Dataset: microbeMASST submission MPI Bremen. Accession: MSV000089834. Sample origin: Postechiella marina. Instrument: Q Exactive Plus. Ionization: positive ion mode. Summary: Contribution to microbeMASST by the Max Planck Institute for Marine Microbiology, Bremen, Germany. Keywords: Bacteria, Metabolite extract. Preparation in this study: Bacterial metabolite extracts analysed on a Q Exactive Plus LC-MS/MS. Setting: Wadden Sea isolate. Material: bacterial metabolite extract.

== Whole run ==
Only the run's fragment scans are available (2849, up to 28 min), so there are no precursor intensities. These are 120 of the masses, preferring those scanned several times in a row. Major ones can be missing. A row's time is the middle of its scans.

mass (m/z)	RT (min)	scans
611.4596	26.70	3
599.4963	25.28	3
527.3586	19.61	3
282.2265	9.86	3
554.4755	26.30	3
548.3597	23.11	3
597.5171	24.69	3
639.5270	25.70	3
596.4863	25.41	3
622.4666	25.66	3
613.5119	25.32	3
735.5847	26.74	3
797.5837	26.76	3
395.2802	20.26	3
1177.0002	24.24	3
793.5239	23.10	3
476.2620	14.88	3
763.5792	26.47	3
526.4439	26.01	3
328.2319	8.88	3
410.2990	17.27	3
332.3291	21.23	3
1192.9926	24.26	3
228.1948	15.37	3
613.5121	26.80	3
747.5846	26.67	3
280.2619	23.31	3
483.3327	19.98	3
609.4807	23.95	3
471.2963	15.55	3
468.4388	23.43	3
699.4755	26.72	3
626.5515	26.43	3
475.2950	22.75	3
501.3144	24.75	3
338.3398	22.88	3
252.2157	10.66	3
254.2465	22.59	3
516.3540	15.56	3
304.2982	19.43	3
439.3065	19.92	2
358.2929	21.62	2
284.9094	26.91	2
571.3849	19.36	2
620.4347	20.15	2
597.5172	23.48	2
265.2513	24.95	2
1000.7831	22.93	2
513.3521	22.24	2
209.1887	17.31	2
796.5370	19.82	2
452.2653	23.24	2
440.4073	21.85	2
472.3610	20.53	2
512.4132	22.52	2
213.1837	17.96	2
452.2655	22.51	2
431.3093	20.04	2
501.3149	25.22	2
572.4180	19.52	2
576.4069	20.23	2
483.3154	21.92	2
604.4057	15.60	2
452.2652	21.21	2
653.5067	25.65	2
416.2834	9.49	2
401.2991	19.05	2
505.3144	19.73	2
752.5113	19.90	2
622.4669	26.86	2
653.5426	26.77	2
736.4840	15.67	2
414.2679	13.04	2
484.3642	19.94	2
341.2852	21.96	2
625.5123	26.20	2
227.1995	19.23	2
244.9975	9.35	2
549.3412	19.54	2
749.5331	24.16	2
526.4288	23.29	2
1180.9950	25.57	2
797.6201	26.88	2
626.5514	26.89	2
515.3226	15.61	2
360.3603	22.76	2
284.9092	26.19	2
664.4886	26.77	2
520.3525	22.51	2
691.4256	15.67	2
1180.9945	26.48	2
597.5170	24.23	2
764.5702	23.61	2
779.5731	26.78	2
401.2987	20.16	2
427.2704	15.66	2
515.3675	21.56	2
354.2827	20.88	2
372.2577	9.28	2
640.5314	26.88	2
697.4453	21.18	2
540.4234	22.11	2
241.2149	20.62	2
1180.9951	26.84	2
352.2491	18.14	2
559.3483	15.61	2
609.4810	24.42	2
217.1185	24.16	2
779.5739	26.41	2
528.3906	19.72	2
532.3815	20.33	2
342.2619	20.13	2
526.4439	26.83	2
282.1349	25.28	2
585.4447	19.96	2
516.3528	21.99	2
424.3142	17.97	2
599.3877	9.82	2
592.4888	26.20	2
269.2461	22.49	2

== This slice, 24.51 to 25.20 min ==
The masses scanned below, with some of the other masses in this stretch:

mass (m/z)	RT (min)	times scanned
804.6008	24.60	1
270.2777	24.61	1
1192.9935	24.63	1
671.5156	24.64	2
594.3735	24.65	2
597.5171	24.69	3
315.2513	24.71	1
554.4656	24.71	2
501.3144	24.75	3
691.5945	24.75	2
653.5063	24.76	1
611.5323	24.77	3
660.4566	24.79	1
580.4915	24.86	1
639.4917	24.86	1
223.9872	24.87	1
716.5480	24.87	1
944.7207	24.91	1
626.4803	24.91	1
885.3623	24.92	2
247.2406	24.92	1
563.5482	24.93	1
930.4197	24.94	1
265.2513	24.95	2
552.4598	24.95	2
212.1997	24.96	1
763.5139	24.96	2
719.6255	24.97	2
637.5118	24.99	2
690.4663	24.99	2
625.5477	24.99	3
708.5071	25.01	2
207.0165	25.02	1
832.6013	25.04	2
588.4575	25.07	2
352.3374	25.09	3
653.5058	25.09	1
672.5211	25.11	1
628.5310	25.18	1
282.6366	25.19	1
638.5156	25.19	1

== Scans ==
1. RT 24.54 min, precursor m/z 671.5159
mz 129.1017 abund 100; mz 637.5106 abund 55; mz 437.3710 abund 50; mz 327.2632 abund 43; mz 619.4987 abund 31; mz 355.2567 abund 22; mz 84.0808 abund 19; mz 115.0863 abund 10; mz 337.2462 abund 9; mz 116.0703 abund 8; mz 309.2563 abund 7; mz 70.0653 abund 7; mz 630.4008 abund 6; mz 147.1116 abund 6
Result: Fragments with one fitting formula: 116.0703 C5H10NO2+, 115.0863 C5H11N2O+, 84.0808 C5H10N+, 70.0653 C4H8N+. Possible markers: 84.0808 (lysine or pipecolate immonium).

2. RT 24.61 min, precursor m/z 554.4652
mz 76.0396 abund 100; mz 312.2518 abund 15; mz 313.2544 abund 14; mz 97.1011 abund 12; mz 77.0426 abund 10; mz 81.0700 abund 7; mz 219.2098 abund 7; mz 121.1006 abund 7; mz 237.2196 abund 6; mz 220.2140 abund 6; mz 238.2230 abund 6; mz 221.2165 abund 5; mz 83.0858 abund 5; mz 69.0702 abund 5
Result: Fragments with one fitting formula: 121.1006 C9H13+, 97.1011 C7H13+, 83.0858 C6H11+, 81.0700 C6H9+, 76.0396 C2H6NO2+.

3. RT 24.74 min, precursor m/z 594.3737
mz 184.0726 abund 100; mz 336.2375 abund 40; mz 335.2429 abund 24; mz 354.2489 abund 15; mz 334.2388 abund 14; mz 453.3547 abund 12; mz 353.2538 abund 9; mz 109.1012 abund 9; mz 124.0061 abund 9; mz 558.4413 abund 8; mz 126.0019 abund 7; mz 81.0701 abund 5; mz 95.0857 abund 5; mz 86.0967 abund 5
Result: Tentative composition C29H57NO9P+. Estimated probability 0.78. Likely class: Glycerophospholipids.
Peaks:
m/z 81.0701 C6H9+
m/z 86.0967 C5H12N+
m/z 95.0857 C7H11+
m/z 109.1012 C8H13+
m/z 184.0726 C5H15NO4P+
m/z 335.2429 C17H35O6+
m/z 336.2375 C16H34NO6+

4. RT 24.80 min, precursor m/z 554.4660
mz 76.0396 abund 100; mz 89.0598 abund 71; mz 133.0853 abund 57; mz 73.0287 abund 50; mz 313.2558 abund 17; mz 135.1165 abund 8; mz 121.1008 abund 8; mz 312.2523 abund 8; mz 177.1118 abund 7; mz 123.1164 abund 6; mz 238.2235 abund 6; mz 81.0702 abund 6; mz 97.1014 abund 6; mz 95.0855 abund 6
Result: C33H62NO5+; most likely C33H61NO5 as [M+H]+. No structure assigned. Estimated probability 0.81. Likely class: Carboxylic acids and derivatives. What was isolated is the M+2 isotope of that ion.

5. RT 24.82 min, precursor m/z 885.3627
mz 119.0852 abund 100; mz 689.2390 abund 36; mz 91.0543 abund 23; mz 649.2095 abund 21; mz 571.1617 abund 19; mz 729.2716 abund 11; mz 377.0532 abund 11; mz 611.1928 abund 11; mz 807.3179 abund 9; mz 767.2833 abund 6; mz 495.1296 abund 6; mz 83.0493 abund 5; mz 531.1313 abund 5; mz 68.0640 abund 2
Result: [M+H]+ of C53H58O8P2; best candidate, uncertain: CC(C)(c1ccccc1)c1ccc(OP2(=O)OCC3(CO2)COP(=O)(Oc2ccc(C(C)(C)c4ccccc4)cc2C(C)(C)c2ccccc2)OC3)c(C(C)(C)c2ccccc2)c1. Estimated probability 0.57.
Peaks:
m/z 83.0493 C5H7O+
m/z 91.0543 C7H7+
m/z 119.0852 C9H11+
m/z 377.0532 C14H19O8P2+
m/z 531.1313 C26H29O8P2+
m/z 571.1617 C29H33O8P2+
m/z 611.1928 C32H37O8P2+
m/z 649.2095 C35H39O8P2+
m/z 689.2390 C38H43O8P2+
m/z 729.2716 C41H47O8P2+
m/z 767.2833 C51H45O3P2+
m/z 807.3179 C47H53O8P2+
Structure candidates for C53H58O8P2 [M+H]+, most likely first:
CC(C)(c1ccccc1)c1ccc(OP2(=O)OCC3(CO2)COP(=O)(Oc2ccc(C(C)(C)c4ccccc4)cc2C(C)(C)c2ccccc2)OC3)c(C(C)(C)c2ccccc2)c1 (57%)
none of these (43%)

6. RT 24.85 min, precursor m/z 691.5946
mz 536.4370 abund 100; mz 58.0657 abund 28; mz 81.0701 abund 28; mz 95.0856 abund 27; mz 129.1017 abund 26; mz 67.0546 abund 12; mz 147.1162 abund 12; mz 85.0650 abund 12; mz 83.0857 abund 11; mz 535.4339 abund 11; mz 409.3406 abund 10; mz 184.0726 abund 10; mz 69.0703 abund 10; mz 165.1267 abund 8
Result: The ion is C42H79N2O5+. This scan alone may not settle the call. Estimated probability 0.92.
Peaks:
m/z 58.0657 C3H8N+
m/z 67.0546 C5H7+
m/z 69.0703 C5H9+
m/z 81.0701 C6H9+
m/z 83.0857 C6H11+
m/z 85.0650 C5H9O+
m/z 95.0856 C7H11+
m/z 129.1017 C6H13N2O+
m/z 147.1162 C11H15+
m/z 165.1267 C11H17O+
m/z 409.3406 C24H45N2O3+
m/z 535.4339 C33H59O5+

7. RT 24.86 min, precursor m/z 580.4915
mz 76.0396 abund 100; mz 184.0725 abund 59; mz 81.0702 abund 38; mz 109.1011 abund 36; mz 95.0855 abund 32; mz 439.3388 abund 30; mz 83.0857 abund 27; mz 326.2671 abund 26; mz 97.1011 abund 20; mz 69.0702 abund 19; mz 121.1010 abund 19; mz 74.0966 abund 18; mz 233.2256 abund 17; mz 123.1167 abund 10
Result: Fragments with one fitting formula: 123.1167 C9H15+, 121.1010 C9H13+, 109.1011 C8H13+, 97.1011 C7H13+, 95.0855 C7H11+, 83.0857 C6H11+, 81.0702 C6H9+, 76.0396 C2H6NO2+, 74.0966 C4H12N+, 69.0702 C5H9+.

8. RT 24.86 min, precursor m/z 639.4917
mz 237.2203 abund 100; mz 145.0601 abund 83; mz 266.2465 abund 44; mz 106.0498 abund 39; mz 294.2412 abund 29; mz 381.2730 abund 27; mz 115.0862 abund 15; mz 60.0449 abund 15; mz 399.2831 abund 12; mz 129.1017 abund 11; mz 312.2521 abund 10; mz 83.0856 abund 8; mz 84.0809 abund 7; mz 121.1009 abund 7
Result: C36H67N2O7+; most likely C36H66N2O7 as [M+H]+. No structure assigned. Estimated probability 0.99. Likely class: Carboxylic acids and derivatives.
Peaks:
m/z 60.0449 C2H6NO+
m/z 83.0856 C6H11+
m/z 84.0809 C5H10N+
m/z 106.0498 C3H8NO3+
m/z 115.0862 C5H11N2O+
m/z 121.1009 C9H13+
m/z 129.1017 C6H13N2O+
m/z 145.0601 C5H9N2O3+
m/z 237.2203 C16H29O+
m/z 266.2465 C17H32NO+
m/z 294.2412 C18H32NO2+
m/z 312.2521 C18H34NO3+
m/z 381.2730 C21H37N2O4+
m/z 399.2831 C21H39N2O5+

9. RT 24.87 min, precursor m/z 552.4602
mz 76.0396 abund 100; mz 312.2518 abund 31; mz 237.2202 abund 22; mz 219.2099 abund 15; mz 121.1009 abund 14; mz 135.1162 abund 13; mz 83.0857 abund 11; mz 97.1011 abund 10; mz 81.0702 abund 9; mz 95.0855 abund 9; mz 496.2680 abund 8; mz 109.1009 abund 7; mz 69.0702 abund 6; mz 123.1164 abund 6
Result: C33H62NO5+; most likely C33H61NO5 as [M+H]+. No structure assigned. Estimated probability 0.97. Likely class: Carboxylic acids and derivatives.
Peaks:
m/z 69.0702 C5H9+
m/z 76.0396 C2H6NO2+
m/z 81.0702 C6H9+
m/z 83.0857 C6H11+
m/z 95.0855 C7H11+
m/z 97.1011 C7H13+
m/z 109.1009 C8H13+
m/z 121.1009 C9H13+
m/z 123.1164 C9H15+
m/z 135.1162 C10H15+
m/z 219.2099 C16H27+
m/z 237.2202 C16H29O+
m/z 312.2518 C18H34NO3+
Structure candidates for C33H61NO5 [M+H]+, most likely first:
CC(C)CCCCCCCC=CCCC(=O)OC(CCCCCCCCCCC(C)C)CC(=O)NCC(=O)O (18%)
2-[8-[(Z)-pentadec-9-enoyl]oxyhexadecanoylamino]acetic acid, CCCCCC=CCCCCCCCC(=O)OC(CCCCCCCC)CCCCCCC(=O)NCC(=O)O (6%)
2-[8-[(Z)-hexadec-9-enoyl]oxypentadecanoylamino]acetic acid, CCCCCCC=CCCCCCCCC(=O)OC(CCCCCCC)CCCCCCC(=O)NCC(=O)O (3%)
none of these (73%)

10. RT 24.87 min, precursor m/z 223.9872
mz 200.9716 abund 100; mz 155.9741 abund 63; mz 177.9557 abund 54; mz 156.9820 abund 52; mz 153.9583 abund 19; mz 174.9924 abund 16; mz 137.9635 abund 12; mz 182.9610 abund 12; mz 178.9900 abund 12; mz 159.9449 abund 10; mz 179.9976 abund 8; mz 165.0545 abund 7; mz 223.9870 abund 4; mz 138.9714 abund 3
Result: Reads as inorganic or metal-containing ion. Estimated probability 0.80.

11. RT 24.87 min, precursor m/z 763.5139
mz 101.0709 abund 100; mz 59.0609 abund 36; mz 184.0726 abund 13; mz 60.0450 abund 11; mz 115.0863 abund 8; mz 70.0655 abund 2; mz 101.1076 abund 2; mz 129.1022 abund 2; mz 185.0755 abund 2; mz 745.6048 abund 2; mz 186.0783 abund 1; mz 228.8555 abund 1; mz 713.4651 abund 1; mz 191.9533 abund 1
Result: Fragments with one fitting formula: 115.0863 C5H11N2O+, 101.0709 C4H9N2O+, 60.0450 C2H6NO+, 59.0609 C2H7N2+.

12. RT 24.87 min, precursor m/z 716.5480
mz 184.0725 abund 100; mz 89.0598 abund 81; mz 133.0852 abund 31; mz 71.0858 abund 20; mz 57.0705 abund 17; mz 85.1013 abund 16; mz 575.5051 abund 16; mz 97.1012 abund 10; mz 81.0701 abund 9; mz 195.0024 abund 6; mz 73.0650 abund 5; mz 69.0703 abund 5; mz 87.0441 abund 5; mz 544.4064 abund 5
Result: Fragments with one fitting formula: 97.1012 C7H13+, 89.0598 C4H9O2+, 85.1013 C6H13+, 81.0701 C6H9+, 73.0650 C4H9O+, 71.0858 C5H11+, 57.0705 C4H9+. Possible markers: 89.0598 (polyethylene glycol unit).

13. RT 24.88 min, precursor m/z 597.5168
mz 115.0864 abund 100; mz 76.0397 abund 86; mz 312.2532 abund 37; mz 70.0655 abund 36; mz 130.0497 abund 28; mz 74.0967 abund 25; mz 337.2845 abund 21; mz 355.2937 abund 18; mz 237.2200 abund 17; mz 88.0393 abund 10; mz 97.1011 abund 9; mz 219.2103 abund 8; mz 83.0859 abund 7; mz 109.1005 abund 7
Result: [M+H]+ of C35H68N2O5; a weak lead is 5-amino-2-(9-decanoyloxyicosanoylamino)pentanoic acid, CCCCCCCCCCCC(CCCCCCCC(=O)NC(CCCN)C(=O)O)OC(=O)CCCCCCCCC or something close to it. Estimated probability 0.52. Likely class: Carboxylic acids and derivatives.
Peaks:
m/z 70.0655 C4H8N+
m/z 74.0967 C4H12N+
m/z 76.0397 C2H6NO2+
m/z 83.0859 C6H11+
m/z 88.0393 C3H6NO2+
m/z 97.1011 C7H13+
m/z 109.1005 C8H13+
m/z 115.0864 C5H11N2O+
m/z 130.0497 C5H8NO3+
m/z 219.2103 C16H27+
m/z 237.2200 C16H29O+
m/z 312.2532 C18H34NO3+
m/z 337.2845 C20H37N2O2+
m/z 355.2937 C20H39N2O3+

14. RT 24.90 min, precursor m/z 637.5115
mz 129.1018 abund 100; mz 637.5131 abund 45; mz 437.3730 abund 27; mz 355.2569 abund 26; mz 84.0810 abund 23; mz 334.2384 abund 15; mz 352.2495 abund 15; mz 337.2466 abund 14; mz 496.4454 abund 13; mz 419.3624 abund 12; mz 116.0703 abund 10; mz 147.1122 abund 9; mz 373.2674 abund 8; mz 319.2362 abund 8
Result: C37H69N2O6+; most likely C37H68N2O6 as [M+H]+. No structure assigned. Estimated probability 0.76.
Peaks:
m/z 84.0810 C5H10N+
m/z 116.0703 C5H10NO2+
m/z 129.1018 C6H13N2O+
m/z 147.1122 C6H15N2O2+
m/z 319.2362 C19H31N2O2+
m/z 334.2384 C20H32NO3+
m/z 337.2466 C19H33N2O3+
m/z 373.2674 C19H37N2O5+
m/z 419.3624 C26H47N2O2+
m/z 437.3730 C26H49N2O3+
m/z 637.5131 C37H69N2O6+ (precursor)

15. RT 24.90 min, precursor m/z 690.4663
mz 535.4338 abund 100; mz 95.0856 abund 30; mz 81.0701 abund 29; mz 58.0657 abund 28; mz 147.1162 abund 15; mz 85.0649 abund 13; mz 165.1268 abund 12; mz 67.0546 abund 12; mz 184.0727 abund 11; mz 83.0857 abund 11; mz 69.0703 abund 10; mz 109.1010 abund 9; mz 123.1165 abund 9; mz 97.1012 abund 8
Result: C36H69NO9P+; most likely C36H68NO9P as [M+H]+. No structure assigned. Estimated probability 0.75. Likely class: Glycerophospholipids.
Peaks:
m/z 58.0657 C3H8N+
m/z 67.0546 C5H7+
m/z 69.0703 C5H9+
m/z 81.0701 C6H9+
m/z 83.0857 C6H11+
m/z 85.0649 C5H9O+
m/z 95.0856 C7H11+
m/z 97.1012 C7H13+
m/z 109.1010 C8H13+
m/z 123.1165 C9H15+
m/z 147.1162 C11H15+
m/z 165.1268 C11H17O+
m/z 184.0727 C5H15NO4P+
m/z 535.4338 C33H59O5+

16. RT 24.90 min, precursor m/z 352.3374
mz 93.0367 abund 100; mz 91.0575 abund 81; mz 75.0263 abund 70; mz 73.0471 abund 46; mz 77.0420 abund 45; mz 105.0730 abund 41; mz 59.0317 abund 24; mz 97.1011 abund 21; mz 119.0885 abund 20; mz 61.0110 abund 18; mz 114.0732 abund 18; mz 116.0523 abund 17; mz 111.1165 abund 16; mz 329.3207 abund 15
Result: Fragments with one fitting formula: 111.1165 C8H15+, 97.1011 C7H13+.

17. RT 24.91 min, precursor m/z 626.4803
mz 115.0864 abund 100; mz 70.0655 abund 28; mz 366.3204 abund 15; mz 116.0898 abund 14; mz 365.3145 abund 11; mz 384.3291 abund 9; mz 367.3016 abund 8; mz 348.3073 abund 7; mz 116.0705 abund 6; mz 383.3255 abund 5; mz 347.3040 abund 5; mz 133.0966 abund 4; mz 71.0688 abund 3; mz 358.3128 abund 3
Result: [M+H]+ of C35H64N2O7; a weak lead is CCCC=CCCCCCCCC(=O)OC(CCCCCCCC)CCCCCCCC(=O)NCC(=O)NC(CO)C(=O)O or something close to it. Estimated probability 0.52. Likely class: Carboxylic acids and derivatives. What was isolated is the M+1 isotope of that ion.

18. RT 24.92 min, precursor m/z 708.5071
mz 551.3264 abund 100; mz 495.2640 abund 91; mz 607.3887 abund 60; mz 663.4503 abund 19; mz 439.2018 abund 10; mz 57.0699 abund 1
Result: Losses from the precursor: C2H7N to 663.4503. Formula candidates: C46H66N3O3+, score 0.19.

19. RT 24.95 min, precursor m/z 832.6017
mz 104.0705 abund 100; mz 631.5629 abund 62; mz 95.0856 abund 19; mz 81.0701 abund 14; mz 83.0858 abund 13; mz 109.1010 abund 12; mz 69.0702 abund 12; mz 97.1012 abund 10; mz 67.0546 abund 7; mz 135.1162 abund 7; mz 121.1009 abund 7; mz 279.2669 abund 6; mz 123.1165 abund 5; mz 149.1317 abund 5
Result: Fragments with one fitting formula: 135.1162 C10H15+, 123.1165 C9H15+, 121.1009 C9H13+, 109.1010 C8H13+, 104.0705 C4H10NO2+, 97.1012 C7H13+, 95.0856 C7H11+, 83.0858 C6H11+, 81.0701 C6H9+, 69.0702 C5H9+, 67.0546 C5H7+.

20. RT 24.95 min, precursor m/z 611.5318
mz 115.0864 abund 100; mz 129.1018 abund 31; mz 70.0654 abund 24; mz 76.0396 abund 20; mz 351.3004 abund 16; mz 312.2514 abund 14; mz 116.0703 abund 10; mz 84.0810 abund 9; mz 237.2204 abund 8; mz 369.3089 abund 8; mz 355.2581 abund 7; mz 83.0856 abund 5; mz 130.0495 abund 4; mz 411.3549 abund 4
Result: [M+H]+ of C36H70N2O5; a weak lead is 5-amino-2-(9-undecanoyloxyicosanoylamino)pentanoic acid, CCCCCCCCCCCC(CCCCCCCC(=O)NC(CCCN)C(=O)O)OC(=O)CCCCCCCCCC or something close to it. Estimated probability 0.52. Likely class: Carboxylic acids and derivatives.
Peaks:
m/z 70.0654 C4H8N+
m/z 76.0396 C2H6NO2+
m/z 83.0856 C6H11+
m/z 84.0810 C5H10N+
m/z 115.0864 C5H11N2O+
m/z 116.0703 C5H10NO2+
m/z 129.1018 C6H13N2O+
m/z 130.0495 C5H8NO3+
m/z 237.2204 C16H29O+
m/z 351.3004 C21H39N2O2+
m/z 355.2581 C19H35N2O4+
m/z 369.3089 C21H41N2O3+

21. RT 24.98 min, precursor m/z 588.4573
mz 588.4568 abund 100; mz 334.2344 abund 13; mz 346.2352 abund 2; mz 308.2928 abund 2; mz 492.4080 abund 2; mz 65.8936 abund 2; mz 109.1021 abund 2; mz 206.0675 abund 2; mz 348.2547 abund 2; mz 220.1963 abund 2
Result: [M+Na]+ of C34H63NO5; a weak lead is CCCCCC=CCCCCCCCC(=O)OC(CCCCCCCC)CCCCCCCC(=O)NCC(=O)O or something close to it. Another ion of the same compound would help confirm this. Estimated probability 0.51.
Peaks:
m/z 308.2928 C18H39NNaO+
m/z 334.2344 C18H33NNaO3+
m/z 346.2352 C19H33NNaO3+
m/z 588.4568 C34H63NNaO5+ (precursor)

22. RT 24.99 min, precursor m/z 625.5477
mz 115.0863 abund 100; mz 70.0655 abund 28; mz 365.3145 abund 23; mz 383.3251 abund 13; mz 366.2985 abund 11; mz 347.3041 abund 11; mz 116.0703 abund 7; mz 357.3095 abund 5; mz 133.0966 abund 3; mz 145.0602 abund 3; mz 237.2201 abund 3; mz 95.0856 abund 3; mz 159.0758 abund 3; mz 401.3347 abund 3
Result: C37H73N2O5+; most likely C37H72N2O5 as [M+H]+. No structure assigned. Estimated probability 1.00. Likely class: Carboxylic acids and derivatives.
Peaks:
m/z 70.0655 C4H8N+
m/z 115.0863 C5H11N2O+
m/z 116.0703 C5H10NO2+
m/z 357.3095 C20H41N2O3+
m/z 365.3145 C22H41N2O2+
m/z 366.2985 C22H40NO3+
m/z 383.3251 C22H43N2O3+
Structure candidates for C37H72N2O5 [M+H]+, most likely first:
Ornithine-containing lipid, CC(C)CCCCCCCCCCCC(=O)OC(CCCCCCCCCCCC(C)C)CC(=O)NC(CCCN)C(=O)O (15%)
CCCCCCCCCCCCCCC(CC(=O)NC(CCCN)C(=O)O)OC(=O)CCCCCCCCCCCC(C)C (in silico) (6%)
CCCCCCCCCCCCCCC(=O)OC(CCCCCCCCCCCCCC)CC(=O)NC(CCCN)C(=O)O (in silico) (3%)
none of these (76%)

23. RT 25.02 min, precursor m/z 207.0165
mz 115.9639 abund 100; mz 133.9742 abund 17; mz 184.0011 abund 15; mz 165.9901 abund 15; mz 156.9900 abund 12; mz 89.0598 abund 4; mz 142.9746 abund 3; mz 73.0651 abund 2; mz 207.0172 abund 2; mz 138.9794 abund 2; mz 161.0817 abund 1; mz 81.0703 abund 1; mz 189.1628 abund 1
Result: Reads as inorganic or metal-containing ion. Estimated probability 0.80.

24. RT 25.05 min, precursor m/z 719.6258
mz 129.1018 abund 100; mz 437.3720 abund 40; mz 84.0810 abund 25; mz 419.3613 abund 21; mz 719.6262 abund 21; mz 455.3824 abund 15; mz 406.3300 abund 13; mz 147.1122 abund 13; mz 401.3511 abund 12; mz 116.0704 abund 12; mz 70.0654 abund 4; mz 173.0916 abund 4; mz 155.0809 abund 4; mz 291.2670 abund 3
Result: [M+H]+ of C44H82N2O5; a weak lead is CCCCCCCC=CCCCCCCCC(=O)OC(CCCC=CCCCCCCCC)CCCCCCCC(=O)NC(CCCN)C(=O)O or something close to it. Estimated probability 0.52. Likely class: Carboxylic acids and derivatives.
Peaks:
m/z 70.0654 C4H8N+
m/z 84.0810 C5H10N+
m/z 116.0704 C5H10NO2+
m/z 129.1018 C6H13N2O+
m/z 147.1122 C6H15N2O2+
m/z 173.0916 C7H13N2O3+
m/z 401.3511 C26H45N2O+
m/z 406.3300 C25H44NO3+
m/z 419.3613 C26H47N2O2+
m/z 437.3720 C26H49N2O3+
m/z 455.3824 C26H51N2O4+
m/z 719.6262 C44H83N2O5+ (precursor)

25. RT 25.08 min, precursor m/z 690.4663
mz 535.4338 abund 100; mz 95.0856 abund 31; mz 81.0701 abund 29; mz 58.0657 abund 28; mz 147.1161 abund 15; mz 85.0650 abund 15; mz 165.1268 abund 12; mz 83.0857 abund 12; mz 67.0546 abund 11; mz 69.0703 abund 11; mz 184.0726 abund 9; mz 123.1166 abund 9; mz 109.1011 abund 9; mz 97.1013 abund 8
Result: C36H69NO9P+; most likely C36H68NO9P as [M+H]+. No structure assigned. Estimated probability 0.75. Likely class: Glycerophospholipids.
Peaks:
m/z 58.0657 C3H8N+
m/z 67.0546 C5H7+
m/z 69.0703 C5H9+
m/z 81.0701 C6H9+
m/z 83.0857 C6H11+
m/z 85.0650 C5H9O+
m/z 95.0856 C7H11+
m/z 97.1013 C7H13+
m/z 109.1011 C8H13+
m/z 123.1166 C9H15+
m/z 147.1161 C11H15+
m/z 165.1268 C11H17O+
m/z 184.0726 C5H15NO4P+
m/z 535.4338 C33H59O5+

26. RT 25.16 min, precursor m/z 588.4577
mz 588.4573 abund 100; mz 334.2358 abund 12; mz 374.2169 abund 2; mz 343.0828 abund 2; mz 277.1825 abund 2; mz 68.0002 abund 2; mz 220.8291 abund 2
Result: [M+Na]+ of C34H63NO5; a weak lead is CCCCCC=CCCCCCCCC(=O)OC(CCCCCCCC)CCCCCCCC(=O)NCC(=O)O or something close to it. Estimated probability 0.51. Likely class: Carboxylic acids and derivatives. Another ion of the same compound would help confirm this.

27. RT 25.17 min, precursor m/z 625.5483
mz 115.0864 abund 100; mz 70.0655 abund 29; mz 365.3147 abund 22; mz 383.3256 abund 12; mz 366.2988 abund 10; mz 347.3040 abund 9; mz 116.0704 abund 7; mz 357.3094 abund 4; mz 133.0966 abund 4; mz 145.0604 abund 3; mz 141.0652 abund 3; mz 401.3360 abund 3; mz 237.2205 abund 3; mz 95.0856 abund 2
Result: C37H73N2O5+; most likely C37H72N2O5 as [M+H]+. No structure assigned. Estimated probability 1.00. Likely class: Carboxylic acids and derivatives.
Peaks:
m/z 70.0655 C4H8N+
m/z 115.0864 C5H11N2O+
m/z 116.0704 C5H10NO2+
m/z 357.3094 C20H41N2O3+
m/z 365.3147 C22H41N2O2+
m/z 366.2988 C22H40NO3+
m/z 383.3256 C22H43N2O3+
Structure candidates for C37H72N2O5 [M+H]+, most likely first:
Ornithine-containing lipid, CC(C)CCCCCCCCCCCC(=O)OC(CCCCCCCCCCCC(C)C)CC(=O)NC(CCCN)C(=O)O (15%)
CCCCCCCCCCCCCCC(CC(=O)NC(CCCN)C(=O)O)OC(=O)CCCCCCCCCCCC(C)C (in silico) (6%)
CCCCCCCCCCCCCCC(=O)OC(CCCCCCCCCCCCCC)CC(=O)NC(CCCN)C(=O)O (in silico) (3%)
none of these (76%)

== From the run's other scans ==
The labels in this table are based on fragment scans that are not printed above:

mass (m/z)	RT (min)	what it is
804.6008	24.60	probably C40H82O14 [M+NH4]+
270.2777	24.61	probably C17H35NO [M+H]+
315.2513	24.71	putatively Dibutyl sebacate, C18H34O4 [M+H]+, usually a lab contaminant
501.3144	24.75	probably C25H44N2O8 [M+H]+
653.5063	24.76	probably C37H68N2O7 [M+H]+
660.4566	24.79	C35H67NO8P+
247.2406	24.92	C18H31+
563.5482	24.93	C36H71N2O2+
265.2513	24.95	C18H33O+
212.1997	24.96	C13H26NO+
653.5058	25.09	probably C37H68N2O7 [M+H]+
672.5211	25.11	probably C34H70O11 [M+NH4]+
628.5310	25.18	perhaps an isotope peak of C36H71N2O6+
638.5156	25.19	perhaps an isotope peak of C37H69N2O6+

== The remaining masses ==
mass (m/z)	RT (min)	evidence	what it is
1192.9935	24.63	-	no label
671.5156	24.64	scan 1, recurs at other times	no label (perhaps background, or a peak's tail)
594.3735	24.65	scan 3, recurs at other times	tentatively C29H57NO9P+ (perhaps background, or a peak's tail)
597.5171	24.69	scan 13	tentatively 5-amino-2-(9-decanoyloxyicosanoylamino)pentanoic acid or an isomer, C35H68N2O5 [M+H]+
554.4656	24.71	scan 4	perhaps an isotope peak of C33H62NO5+
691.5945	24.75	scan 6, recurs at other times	probably C42H79N2O5+ (perhaps background, or a peak's tail)
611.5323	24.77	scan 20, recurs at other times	tentatively 5-amino-2-(9-undecanoyloxyicosanoylamino)pentanoic acid or an isomer, C36H70N2O5 [M+H]+ (perhaps background, or a peak's tail)
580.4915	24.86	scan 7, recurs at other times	no label (perhaps background, or a peak's tail)
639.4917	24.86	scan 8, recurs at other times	probably C36H66N2O7 [M+H]+ (perhaps background, or a peak's tail)
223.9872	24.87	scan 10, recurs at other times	probably an inorganic or metal-containing ion (perhaps background, or a peak's tail)
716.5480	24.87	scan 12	no label
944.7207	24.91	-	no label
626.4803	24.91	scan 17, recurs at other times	perhaps an isotope peak of C35H65N2O7+ (perhaps background, or a peak's tail)
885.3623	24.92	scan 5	tentatively CC(C)(c1ccccc1)c1ccc(OP2(=O)OCC3(CO2)COP(=O)(Oc2ccc(C(C)(C)c4ccccc4)cc2C(C)(C)c2ccccc2)OC3)c(C(C)(C)c2ccccc2)c1, C53H58O8P2 [M+H]+, usually a lab contaminant
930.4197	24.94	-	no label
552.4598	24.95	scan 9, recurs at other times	probably C33H61NO5 [M+H]+ (perhaps background, or a peak's tail)
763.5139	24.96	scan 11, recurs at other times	no label (perhaps background, or a peak's tail)
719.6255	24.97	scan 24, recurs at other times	tentatively CCCCCCCC=CCCCCCCCC(=O)OC(CCCC=CCCCCCCCC)CCCCCCCC(=O)NC(CCCN)C(=O)O or an isomer, C44H82N2O5 [M+H]+ (perhaps background, or a peak's tail)
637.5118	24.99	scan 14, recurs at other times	probably C37H68N2O6 [M+H]+ (perhaps background, or a peak's tail)
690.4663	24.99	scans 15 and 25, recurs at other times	probably C36H68NO9P [M+H]+ (perhaps background, or a peak's tail)
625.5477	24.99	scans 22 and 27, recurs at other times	probably C37H72N2O5 [M+H]+ (perhaps background, or a peak's tail)
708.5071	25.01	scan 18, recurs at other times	no label (perhaps background, or a peak's tail)
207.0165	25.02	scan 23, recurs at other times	probably an inorganic or metal-containing ion (perhaps background, or a peak's tail)
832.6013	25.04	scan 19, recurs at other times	no label (perhaps background, or a peak's tail)
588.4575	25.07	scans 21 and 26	tentatively CCCCCC=CCCCCCCCC(=O)OC(CCCCCCCC)CCCCCCCC(=O)NCC(=O)O or an isomer, C34H63NO5 [M+Na]+
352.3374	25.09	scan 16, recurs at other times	no label (perhaps background, or a peak's tail)
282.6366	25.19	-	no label